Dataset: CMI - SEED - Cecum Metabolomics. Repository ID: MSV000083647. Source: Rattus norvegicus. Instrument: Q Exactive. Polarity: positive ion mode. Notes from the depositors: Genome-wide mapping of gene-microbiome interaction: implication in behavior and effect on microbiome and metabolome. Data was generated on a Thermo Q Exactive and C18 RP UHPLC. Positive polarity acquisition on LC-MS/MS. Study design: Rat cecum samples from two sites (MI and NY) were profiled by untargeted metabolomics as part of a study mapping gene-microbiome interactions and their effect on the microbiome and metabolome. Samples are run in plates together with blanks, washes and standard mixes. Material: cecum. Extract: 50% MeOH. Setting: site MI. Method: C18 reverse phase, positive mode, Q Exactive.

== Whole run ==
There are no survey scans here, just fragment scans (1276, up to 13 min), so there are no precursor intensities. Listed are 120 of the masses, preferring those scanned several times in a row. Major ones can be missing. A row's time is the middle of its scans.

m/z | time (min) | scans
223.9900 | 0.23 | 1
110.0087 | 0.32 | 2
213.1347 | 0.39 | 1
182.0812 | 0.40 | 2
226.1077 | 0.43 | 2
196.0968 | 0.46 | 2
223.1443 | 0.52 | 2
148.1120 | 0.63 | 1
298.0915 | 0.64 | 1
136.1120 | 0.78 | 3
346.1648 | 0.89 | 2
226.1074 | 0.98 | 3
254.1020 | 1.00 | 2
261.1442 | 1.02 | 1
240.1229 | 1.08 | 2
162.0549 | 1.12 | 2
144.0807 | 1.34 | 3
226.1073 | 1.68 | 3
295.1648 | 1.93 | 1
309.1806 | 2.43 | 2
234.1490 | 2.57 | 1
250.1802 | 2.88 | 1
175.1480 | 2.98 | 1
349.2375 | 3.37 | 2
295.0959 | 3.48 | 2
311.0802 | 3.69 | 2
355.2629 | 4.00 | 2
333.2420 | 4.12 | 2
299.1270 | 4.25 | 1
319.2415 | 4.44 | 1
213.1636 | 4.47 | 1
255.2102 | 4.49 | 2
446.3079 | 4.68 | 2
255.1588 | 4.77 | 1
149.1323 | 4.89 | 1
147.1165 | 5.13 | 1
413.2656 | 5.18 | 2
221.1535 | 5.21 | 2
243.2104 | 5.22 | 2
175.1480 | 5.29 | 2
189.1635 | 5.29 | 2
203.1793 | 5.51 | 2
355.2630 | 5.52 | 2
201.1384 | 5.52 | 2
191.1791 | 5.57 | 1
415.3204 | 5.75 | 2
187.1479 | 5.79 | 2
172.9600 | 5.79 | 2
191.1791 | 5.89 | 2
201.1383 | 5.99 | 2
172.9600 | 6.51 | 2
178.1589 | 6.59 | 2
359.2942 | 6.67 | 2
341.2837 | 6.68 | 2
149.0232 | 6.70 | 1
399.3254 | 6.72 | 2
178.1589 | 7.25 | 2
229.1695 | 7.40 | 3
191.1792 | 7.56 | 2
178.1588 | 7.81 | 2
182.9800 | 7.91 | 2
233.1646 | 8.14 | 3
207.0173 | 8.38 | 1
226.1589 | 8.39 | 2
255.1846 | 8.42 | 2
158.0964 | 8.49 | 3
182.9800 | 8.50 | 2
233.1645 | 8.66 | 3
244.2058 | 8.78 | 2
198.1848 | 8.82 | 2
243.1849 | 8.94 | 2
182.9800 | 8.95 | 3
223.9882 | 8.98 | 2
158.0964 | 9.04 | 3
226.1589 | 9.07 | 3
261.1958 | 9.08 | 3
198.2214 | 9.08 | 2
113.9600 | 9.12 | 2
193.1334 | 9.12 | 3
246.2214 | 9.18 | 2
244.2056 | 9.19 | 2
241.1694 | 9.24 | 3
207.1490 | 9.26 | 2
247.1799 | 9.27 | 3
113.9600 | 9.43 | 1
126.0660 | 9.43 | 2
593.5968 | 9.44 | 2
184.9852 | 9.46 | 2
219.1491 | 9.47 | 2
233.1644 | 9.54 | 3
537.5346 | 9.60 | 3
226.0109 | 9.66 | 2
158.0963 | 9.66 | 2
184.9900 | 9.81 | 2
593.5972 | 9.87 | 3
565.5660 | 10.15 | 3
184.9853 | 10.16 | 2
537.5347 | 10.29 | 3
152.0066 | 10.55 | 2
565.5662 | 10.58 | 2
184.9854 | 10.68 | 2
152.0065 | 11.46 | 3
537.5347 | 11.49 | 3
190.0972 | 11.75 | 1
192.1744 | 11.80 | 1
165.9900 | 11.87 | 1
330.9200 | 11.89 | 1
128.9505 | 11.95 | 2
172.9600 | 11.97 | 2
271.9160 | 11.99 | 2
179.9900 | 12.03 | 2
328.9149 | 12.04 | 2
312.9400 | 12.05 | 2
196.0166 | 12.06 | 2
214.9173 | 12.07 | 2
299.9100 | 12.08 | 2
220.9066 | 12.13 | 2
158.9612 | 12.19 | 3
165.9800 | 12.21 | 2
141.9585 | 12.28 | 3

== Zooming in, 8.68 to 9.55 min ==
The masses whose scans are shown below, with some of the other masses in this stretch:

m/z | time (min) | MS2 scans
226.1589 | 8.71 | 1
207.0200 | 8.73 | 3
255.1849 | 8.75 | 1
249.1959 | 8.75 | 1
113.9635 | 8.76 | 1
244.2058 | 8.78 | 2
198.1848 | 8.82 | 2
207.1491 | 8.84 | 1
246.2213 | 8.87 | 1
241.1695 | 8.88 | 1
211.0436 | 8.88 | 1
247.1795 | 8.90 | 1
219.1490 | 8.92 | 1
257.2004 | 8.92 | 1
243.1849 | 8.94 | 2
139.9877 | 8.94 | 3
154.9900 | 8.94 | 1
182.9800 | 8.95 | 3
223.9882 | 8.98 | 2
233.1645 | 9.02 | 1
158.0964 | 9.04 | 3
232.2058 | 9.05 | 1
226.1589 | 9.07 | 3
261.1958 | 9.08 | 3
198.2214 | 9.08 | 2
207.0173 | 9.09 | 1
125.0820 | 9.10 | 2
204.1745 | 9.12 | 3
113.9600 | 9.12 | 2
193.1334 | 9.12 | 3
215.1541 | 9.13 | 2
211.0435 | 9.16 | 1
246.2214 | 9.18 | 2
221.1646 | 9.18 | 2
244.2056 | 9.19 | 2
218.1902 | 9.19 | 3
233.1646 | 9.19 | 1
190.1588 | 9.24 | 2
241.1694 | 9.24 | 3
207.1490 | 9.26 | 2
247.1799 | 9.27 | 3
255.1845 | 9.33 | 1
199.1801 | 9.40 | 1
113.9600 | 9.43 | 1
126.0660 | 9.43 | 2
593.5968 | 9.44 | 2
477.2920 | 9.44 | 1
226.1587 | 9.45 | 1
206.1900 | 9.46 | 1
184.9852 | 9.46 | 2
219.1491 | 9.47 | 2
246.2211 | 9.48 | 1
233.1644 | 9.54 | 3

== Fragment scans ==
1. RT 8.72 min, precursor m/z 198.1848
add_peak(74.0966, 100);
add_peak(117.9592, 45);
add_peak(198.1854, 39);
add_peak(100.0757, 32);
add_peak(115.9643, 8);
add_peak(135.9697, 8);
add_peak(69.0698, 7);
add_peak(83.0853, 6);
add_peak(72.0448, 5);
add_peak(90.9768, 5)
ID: Likely formula C12H23NO ([M+H]+, ion C12H24NO+). (p = 0.73).
Peak assignments:
  198.1854 precursor
  100.0757 C5H10NO+ (loss of C7H14)
  83.0853 C6H11+ (loss of C6H13NO)
  74.0966 C4H12N+ (loss of C8H12O)
  72.0448 C3H6NO+ (loss of C9H18)
  69.0698 C5H9+ (loss of C7H15NO)

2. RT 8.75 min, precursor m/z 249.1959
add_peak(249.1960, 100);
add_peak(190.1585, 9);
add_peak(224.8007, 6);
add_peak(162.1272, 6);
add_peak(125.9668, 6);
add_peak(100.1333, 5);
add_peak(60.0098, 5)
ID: Ion formula probably C15H25N2O+.

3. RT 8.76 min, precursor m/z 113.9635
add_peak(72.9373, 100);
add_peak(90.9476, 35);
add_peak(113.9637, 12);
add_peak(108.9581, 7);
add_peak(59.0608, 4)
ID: Probably not a sample metabolite as such: iron adduct ion, FeC2H4NO+. (p = 0.97)

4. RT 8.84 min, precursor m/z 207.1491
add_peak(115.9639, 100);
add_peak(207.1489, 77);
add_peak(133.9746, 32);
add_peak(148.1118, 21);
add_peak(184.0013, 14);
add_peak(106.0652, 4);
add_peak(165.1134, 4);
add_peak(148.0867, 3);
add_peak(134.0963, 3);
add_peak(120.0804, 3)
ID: Ion formula probably C12H19N2O+. This spectrum alone may not be enough to confirm it.

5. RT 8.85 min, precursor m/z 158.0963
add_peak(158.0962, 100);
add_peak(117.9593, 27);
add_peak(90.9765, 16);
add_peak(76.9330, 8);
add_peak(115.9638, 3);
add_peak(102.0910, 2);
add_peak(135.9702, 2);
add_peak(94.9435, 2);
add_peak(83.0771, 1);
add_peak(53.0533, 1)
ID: Reads as inorganic or metal-containing ion. This scan alone may not settle the call. (p = 0.78)

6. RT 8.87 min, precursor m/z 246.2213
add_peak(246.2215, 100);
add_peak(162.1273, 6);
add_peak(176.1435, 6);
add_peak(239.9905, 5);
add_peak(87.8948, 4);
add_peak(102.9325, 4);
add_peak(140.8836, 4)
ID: Likely formula C17H27N ([M+H]+, ion C17H28N+).

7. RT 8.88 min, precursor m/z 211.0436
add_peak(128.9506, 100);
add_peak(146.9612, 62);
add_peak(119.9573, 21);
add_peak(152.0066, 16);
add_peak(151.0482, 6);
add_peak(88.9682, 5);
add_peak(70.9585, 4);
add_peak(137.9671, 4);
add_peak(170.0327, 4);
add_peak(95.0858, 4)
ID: Reads as inorganic or metal-containing ion. (p = 0.80)

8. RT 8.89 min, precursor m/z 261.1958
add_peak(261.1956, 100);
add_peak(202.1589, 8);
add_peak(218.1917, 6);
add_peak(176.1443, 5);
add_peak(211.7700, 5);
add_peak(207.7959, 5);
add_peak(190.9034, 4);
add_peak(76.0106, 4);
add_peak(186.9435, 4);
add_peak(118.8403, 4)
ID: Likely formula C16H24N2O ([M+H]+, ion C16H25N2O+).

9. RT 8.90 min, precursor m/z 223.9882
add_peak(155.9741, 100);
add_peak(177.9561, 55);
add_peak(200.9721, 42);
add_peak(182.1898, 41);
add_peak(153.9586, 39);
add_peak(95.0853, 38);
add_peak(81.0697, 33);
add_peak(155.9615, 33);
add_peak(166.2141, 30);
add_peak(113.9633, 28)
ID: Reads as inorganic or metal-containing ion. This scan alone may not settle the call. (p = 0.78)

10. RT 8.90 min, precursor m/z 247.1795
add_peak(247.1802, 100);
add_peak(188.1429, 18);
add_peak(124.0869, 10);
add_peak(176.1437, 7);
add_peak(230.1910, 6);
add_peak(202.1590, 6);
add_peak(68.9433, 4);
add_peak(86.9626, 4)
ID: Ion formula probably C15H23N2O+. This scan alone may not settle the call. (p = 0.75).
Peak assignments:
  247.1802 precursor
  202.1590 C14H20N+ (loss of CH3NO)
  188.1429 C13H18N+ (loss of C2H5NO)
  176.1437 C12H18N+ (loss of C3H5NO)

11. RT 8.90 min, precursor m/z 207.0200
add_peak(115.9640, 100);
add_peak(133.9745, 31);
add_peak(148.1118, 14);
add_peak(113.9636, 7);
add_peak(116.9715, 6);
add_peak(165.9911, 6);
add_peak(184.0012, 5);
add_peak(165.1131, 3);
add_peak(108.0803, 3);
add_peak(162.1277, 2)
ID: Reads as inorganic or metal-containing ion. This scan alone may not settle the call. (p = 0.78)

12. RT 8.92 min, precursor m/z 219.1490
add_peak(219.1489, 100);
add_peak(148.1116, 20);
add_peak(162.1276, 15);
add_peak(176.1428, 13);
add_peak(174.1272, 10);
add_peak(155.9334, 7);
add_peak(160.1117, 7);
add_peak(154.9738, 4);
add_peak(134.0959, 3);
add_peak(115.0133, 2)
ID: Likely formula C13H18N2O ([M+H]+, ion C13H19N2O+). (p = 0.84).
Peak assignments:
  219.1489 precursor
  176.1428 C12H18N+ (loss of HNCO)
  174.1272 C12H16N+ (loss of CH3NO)
  162.1276 C11H16N+ (loss of C2H3NO)
  160.1117 C11H14N+ (loss of C2H5NO)
  148.1116 C10H14N+ (loss of C3H5NO)
  134.0959 C9H12N+ (loss of C4H7NO)

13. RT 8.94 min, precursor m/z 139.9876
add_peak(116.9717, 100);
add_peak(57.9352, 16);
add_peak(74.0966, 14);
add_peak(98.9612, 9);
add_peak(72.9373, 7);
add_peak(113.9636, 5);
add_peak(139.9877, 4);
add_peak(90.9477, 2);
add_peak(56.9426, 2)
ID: Probably not a sample metabolite as such: nickel adduct ion, NiC4H6N2+. (p = 0.60)

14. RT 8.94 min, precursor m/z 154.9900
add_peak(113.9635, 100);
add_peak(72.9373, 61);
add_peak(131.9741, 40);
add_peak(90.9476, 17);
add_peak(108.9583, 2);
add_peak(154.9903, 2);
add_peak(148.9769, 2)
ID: Reads as inorganic or metal-containing ion. (p = 0.80)

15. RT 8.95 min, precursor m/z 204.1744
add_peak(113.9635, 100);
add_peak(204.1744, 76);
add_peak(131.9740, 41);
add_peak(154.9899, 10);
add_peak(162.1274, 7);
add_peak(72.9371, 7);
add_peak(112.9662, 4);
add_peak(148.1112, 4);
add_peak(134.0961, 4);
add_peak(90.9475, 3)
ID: Ion formula probably C14H22N+. This spectrum alone may not be enough to confirm it. Some main peaks are unassigned, so the spectrum may be mixed.

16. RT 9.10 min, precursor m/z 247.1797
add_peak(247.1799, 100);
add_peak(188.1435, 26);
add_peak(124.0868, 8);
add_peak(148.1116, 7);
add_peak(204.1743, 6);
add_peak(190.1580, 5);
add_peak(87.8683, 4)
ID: The ion is C15H23N2O+. (p = 0.93).
Peak assignments:
  247.1799 precursor
  204.1743 C14H22N+ (loss of HNCO)
  190.1580 C13H20N+ (loss of C2H3NO)
  188.1435 C13H18N+ (loss of C2H5NO)
  148.1116 C10H14N+ (loss of C5H9NO)

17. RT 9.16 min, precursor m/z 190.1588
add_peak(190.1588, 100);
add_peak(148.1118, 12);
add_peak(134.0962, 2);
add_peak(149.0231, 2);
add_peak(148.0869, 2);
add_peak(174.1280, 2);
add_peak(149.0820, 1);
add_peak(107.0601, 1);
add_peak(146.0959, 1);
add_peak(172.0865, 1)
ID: The ion is C13H20N+. (p = 1.00).
Peak assignments:
  190.1588 precursor
  174.1280 C12H16N+ (loss of CH4)
  148.1118 C10H14N+ (loss of C3H6)
  146.0959 C10H12N+ (loss of C3H8)
  134.0962 C9H12N+ (loss of C4H8)

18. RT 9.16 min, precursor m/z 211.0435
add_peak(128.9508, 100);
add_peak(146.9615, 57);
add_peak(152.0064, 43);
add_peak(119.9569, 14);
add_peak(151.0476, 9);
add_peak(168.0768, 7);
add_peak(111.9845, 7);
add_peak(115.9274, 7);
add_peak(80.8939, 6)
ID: Reads as inorganic or metal-containing ion. (p = 0.80)

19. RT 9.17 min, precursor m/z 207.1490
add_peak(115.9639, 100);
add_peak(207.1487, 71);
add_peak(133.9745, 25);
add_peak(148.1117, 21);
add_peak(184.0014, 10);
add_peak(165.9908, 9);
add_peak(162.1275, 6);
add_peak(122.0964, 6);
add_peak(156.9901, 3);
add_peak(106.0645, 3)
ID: Ion formula probably C12H19N2O+. Another ion of the same compound would help confirm this.

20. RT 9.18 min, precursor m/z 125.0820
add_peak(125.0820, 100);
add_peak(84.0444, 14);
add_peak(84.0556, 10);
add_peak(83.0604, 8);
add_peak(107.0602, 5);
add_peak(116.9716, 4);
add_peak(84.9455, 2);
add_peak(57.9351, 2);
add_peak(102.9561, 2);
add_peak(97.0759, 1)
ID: Ion formula probably C5H9N4+.

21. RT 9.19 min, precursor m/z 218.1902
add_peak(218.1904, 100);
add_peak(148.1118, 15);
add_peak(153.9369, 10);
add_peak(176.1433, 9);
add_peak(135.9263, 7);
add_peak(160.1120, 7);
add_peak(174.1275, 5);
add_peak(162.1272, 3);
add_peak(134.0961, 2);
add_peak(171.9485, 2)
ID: Ion formula probably C15H24N+. (p = 0.63).
Peak assignments:
  218.1904 precursor
  176.1433 C12H18N+ (loss of C3H6)
  174.1275 C12H16N+ (loss of C3H8)
  162.1272 C11H16N+ (loss of C4H8)
  160.1120 C11H14N+ (loss of C4H10)
  148.1118 C10H14N+ (loss of C5H10)
  134.0961 C9H12N+ (loss of C6H12)
Structure candidates for C15H23N [M+H]+, most likely first:
  3,5,5,8,8-pentamethyl-6,7-dihydronaphthalen-2-amine, Cc1cc2c(cc1N)C(C)(C)CCC2(C)C: 0.21
  Myrmicarin 217, CCCc1c(CC)c2n3c1CCC3CCC2: 0.15
  other: 0.64

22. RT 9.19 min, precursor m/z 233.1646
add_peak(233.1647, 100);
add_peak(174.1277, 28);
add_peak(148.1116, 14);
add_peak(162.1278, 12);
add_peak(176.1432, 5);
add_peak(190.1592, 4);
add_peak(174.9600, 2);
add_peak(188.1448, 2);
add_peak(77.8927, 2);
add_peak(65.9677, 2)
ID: Likely formula C14H20N2O ([M+H]+, ion C14H21N2O+). (p = 0.80).
Peak assignments:
  233.1647 precursor
  190.1592 C13H20N+ (loss of HNCO)
  176.1432 C12H18N+ (loss of C2H3NO)
  174.1277 C12H16N+ (loss of C2H5NO)
  162.1278 C11H16N+ (loss of C3H5NO)
  148.1116 C10H14N+ (loss of C4H7NO)

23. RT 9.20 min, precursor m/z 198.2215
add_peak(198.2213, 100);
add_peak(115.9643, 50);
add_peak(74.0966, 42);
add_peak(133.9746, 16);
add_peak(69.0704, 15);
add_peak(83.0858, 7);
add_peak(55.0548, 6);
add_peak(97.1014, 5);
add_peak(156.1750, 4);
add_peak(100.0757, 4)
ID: Ion formula probably C13H28N+. (p = 0.71).
Peak assignments:
  198.2213 precursor
  156.1750 C10H22N+ (loss of C3H6)
  97.1014 C7H13+ (loss of C6H15N)
  83.0858 C6H11+ (loss of C7H17N)
  74.0966 C4H12N+ (loss of C9H16)
  69.0704 C5H9+ (loss of C8H19N)
  55.0548 C4H7+ (loss of C9H21N)
Structure candidates for C13H27N [M+H]+, most likely first:
  CCCCNC1CCCCCCCC1 (in silico): 0.08
  CCN(CC)CC(C)CCC=C(C)C (in silico): 0.03
  other: 0.89

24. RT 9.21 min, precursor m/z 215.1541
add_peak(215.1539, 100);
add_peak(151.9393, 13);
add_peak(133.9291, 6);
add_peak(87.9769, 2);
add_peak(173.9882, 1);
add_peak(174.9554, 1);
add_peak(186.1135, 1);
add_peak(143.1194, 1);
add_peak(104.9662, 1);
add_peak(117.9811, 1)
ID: Reads as inorganic or metal-containing ion. (p = 0.80)

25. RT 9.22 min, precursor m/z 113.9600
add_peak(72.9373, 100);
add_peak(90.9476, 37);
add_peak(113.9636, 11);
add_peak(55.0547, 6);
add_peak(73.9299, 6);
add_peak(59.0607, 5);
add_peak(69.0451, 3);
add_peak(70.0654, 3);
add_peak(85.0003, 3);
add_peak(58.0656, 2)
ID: Reads as inorganic or metal-containing ion. (p = 0.80)

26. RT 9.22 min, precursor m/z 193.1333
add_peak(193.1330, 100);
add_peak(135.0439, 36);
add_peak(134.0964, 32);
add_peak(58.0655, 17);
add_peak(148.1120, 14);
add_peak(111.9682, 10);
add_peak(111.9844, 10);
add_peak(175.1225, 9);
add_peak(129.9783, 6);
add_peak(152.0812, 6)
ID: Ion formula probably C11H17N2O+.

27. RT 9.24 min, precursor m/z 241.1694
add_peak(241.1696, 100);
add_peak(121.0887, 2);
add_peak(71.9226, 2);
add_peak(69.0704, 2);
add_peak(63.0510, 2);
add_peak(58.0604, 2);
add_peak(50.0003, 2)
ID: Ion formula probably C16H21N2+.

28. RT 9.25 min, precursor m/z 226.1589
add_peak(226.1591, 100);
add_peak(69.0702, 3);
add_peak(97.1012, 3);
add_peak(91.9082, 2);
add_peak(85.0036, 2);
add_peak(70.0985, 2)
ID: Ion formula probably C16H20N+.

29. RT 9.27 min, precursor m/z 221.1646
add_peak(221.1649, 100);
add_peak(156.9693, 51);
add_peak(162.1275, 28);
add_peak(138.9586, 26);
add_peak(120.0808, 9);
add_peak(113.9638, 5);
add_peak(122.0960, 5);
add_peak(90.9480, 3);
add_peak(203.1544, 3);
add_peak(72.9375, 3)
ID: Reads as inorganic or metal-containing ion. (p = 0.80)

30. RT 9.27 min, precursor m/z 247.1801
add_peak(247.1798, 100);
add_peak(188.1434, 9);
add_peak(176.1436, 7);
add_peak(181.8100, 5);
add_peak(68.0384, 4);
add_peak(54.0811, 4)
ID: Likely formula C15H22N2O ([M+H]+, ion C15H23N2O+). (p = 0.88).
Peak assignments:
  247.1798 precursor
  188.1434 C13H18N+ (loss of C2H5NO)
  176.1436 C12H18N+ (loss of C3H5NO)

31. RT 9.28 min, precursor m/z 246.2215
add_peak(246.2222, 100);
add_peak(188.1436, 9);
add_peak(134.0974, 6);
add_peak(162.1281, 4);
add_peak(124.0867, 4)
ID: Likely formula C17H27N ([M+H]+, ion C17H28N+). (p = 0.88).
Peak assignments:
  246.2222 precursor
  188.1436 C13H18N+ (loss of C4H10)
  162.1281 C11H16N+ (loss of C6H12)
Structure candidates for C17H27N [M+H]+, most likely first:
  1-[2-(4-methylpentan-2-yl)phenyl]piperidine, CC(C)CC(C)c1ccccc1N1CCCCC1: 0.12
  other: 0.88

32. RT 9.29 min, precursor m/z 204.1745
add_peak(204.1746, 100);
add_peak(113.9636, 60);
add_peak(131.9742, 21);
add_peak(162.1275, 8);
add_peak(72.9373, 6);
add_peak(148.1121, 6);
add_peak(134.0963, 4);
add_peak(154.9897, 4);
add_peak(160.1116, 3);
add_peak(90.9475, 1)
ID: Ion formula probably C14H22N+. May be an in-source fragment.

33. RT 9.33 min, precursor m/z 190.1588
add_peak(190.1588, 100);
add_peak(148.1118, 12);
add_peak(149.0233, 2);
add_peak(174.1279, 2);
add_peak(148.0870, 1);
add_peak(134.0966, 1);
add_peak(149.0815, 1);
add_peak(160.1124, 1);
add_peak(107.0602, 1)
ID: The ion is C13H20N+. (p = 1.00).
Peak assignments:
  190.1588 precursor
  174.1279 C12H16N+ (loss of CH4)
  160.1124 C11H14N+ (loss of C2H6)
  148.1118 C10H14N+ (loss of C3H6)
  134.0966 C9H12N+ (loss of C4H8)

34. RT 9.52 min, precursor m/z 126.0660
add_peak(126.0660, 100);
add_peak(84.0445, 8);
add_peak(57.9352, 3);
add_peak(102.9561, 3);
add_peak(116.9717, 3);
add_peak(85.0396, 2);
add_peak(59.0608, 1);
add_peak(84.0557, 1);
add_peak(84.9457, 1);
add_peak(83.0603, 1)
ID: The ion is C5H8N3O+. (p = 1.00).
Peak assignments:
  126.0660 precursor
  85.0396 C3H5N2O+ (loss of C2H3N)
  84.0557 C3H6N3+ (loss of C2H2O)
  84.0445 C4H6NO+ (loss of CH2N2)
  83.0603 C4H7N2+ (loss of HNCO)
  59.0608 C2H7N2+ (loss of C3HNO)

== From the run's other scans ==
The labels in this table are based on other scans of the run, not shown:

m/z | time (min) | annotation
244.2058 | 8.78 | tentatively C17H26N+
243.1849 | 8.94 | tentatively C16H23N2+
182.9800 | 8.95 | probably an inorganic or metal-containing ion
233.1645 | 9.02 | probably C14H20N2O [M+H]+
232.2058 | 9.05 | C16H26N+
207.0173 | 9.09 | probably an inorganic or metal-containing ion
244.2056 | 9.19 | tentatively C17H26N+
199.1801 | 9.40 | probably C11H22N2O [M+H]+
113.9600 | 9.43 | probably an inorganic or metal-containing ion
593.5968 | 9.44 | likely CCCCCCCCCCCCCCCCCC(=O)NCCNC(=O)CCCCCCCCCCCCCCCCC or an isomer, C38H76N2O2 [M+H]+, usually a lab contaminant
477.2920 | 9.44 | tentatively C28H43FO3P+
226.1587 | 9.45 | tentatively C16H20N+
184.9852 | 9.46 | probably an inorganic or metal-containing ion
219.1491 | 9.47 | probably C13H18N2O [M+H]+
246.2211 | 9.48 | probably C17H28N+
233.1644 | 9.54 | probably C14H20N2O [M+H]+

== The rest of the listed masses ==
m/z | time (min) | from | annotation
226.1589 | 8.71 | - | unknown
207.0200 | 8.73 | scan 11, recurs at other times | probably an inorganic or metal-containing ion (perhaps background, or a peak's tail)
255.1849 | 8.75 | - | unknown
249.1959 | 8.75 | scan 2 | tentatively C15H25N2O+
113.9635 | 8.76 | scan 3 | probably an iron adduct ion
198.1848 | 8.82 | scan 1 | probably C12H23NO [M+H]+
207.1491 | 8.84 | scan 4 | tentatively C12H19N2O+
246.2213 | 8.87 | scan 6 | probably C17H27N [M+H]+
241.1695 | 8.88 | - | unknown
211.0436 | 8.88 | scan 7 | probably an inorganic or metal-containing ion
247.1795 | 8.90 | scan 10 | tentatively C15H23N2O+
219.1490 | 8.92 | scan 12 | probably C13H18N2O [M+H]+
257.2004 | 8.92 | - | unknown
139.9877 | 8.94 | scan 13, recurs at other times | probably a nickel adduct ion (perhaps background, or a peak's tail)
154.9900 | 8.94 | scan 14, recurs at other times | probably an inorganic or metal-containing ion (perhaps background, or a peak's tail)
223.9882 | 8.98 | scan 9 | probably an inorganic or metal-containing ion
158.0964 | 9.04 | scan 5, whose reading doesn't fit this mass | unknown
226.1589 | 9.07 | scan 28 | tentatively C16H20N+
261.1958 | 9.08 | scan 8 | probably C16H24N2O [M+H]+
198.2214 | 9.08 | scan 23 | tentatively C13H28N+
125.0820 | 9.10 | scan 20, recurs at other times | tentatively C5H9N4+ (perhaps background, or a peak's tail)
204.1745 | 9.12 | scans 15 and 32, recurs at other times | tentatively C14H22N+ (the spectrum may be mixed) (perhaps background, or a peak's tail)
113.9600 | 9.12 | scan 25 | probably an inorganic or metal-containing ion
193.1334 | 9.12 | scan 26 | tentatively C11H17N2O+
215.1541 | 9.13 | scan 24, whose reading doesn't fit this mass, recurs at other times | unknown (perhaps background, or a peak's tail)
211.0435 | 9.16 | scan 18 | probably an inorganic or metal-containing ion
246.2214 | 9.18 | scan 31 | probably C17H27N [M+H]+
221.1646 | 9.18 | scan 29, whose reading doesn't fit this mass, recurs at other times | unknown (perhaps background, or a peak's tail)
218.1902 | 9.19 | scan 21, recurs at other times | tentatively C15H24N+ (perhaps background, or a peak's tail)
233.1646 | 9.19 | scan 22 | probably C14H20N2O [M+H]+
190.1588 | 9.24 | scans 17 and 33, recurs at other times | C13H20N+ (perhaps background, or a peak's tail)
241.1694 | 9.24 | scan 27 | tentatively C16H21N2+
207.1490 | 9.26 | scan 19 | tentatively C12H19N2O+
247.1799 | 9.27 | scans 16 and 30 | probably C15H22N2O [M+H]+
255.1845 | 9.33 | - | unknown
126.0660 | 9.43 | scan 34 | C5H8N3O+
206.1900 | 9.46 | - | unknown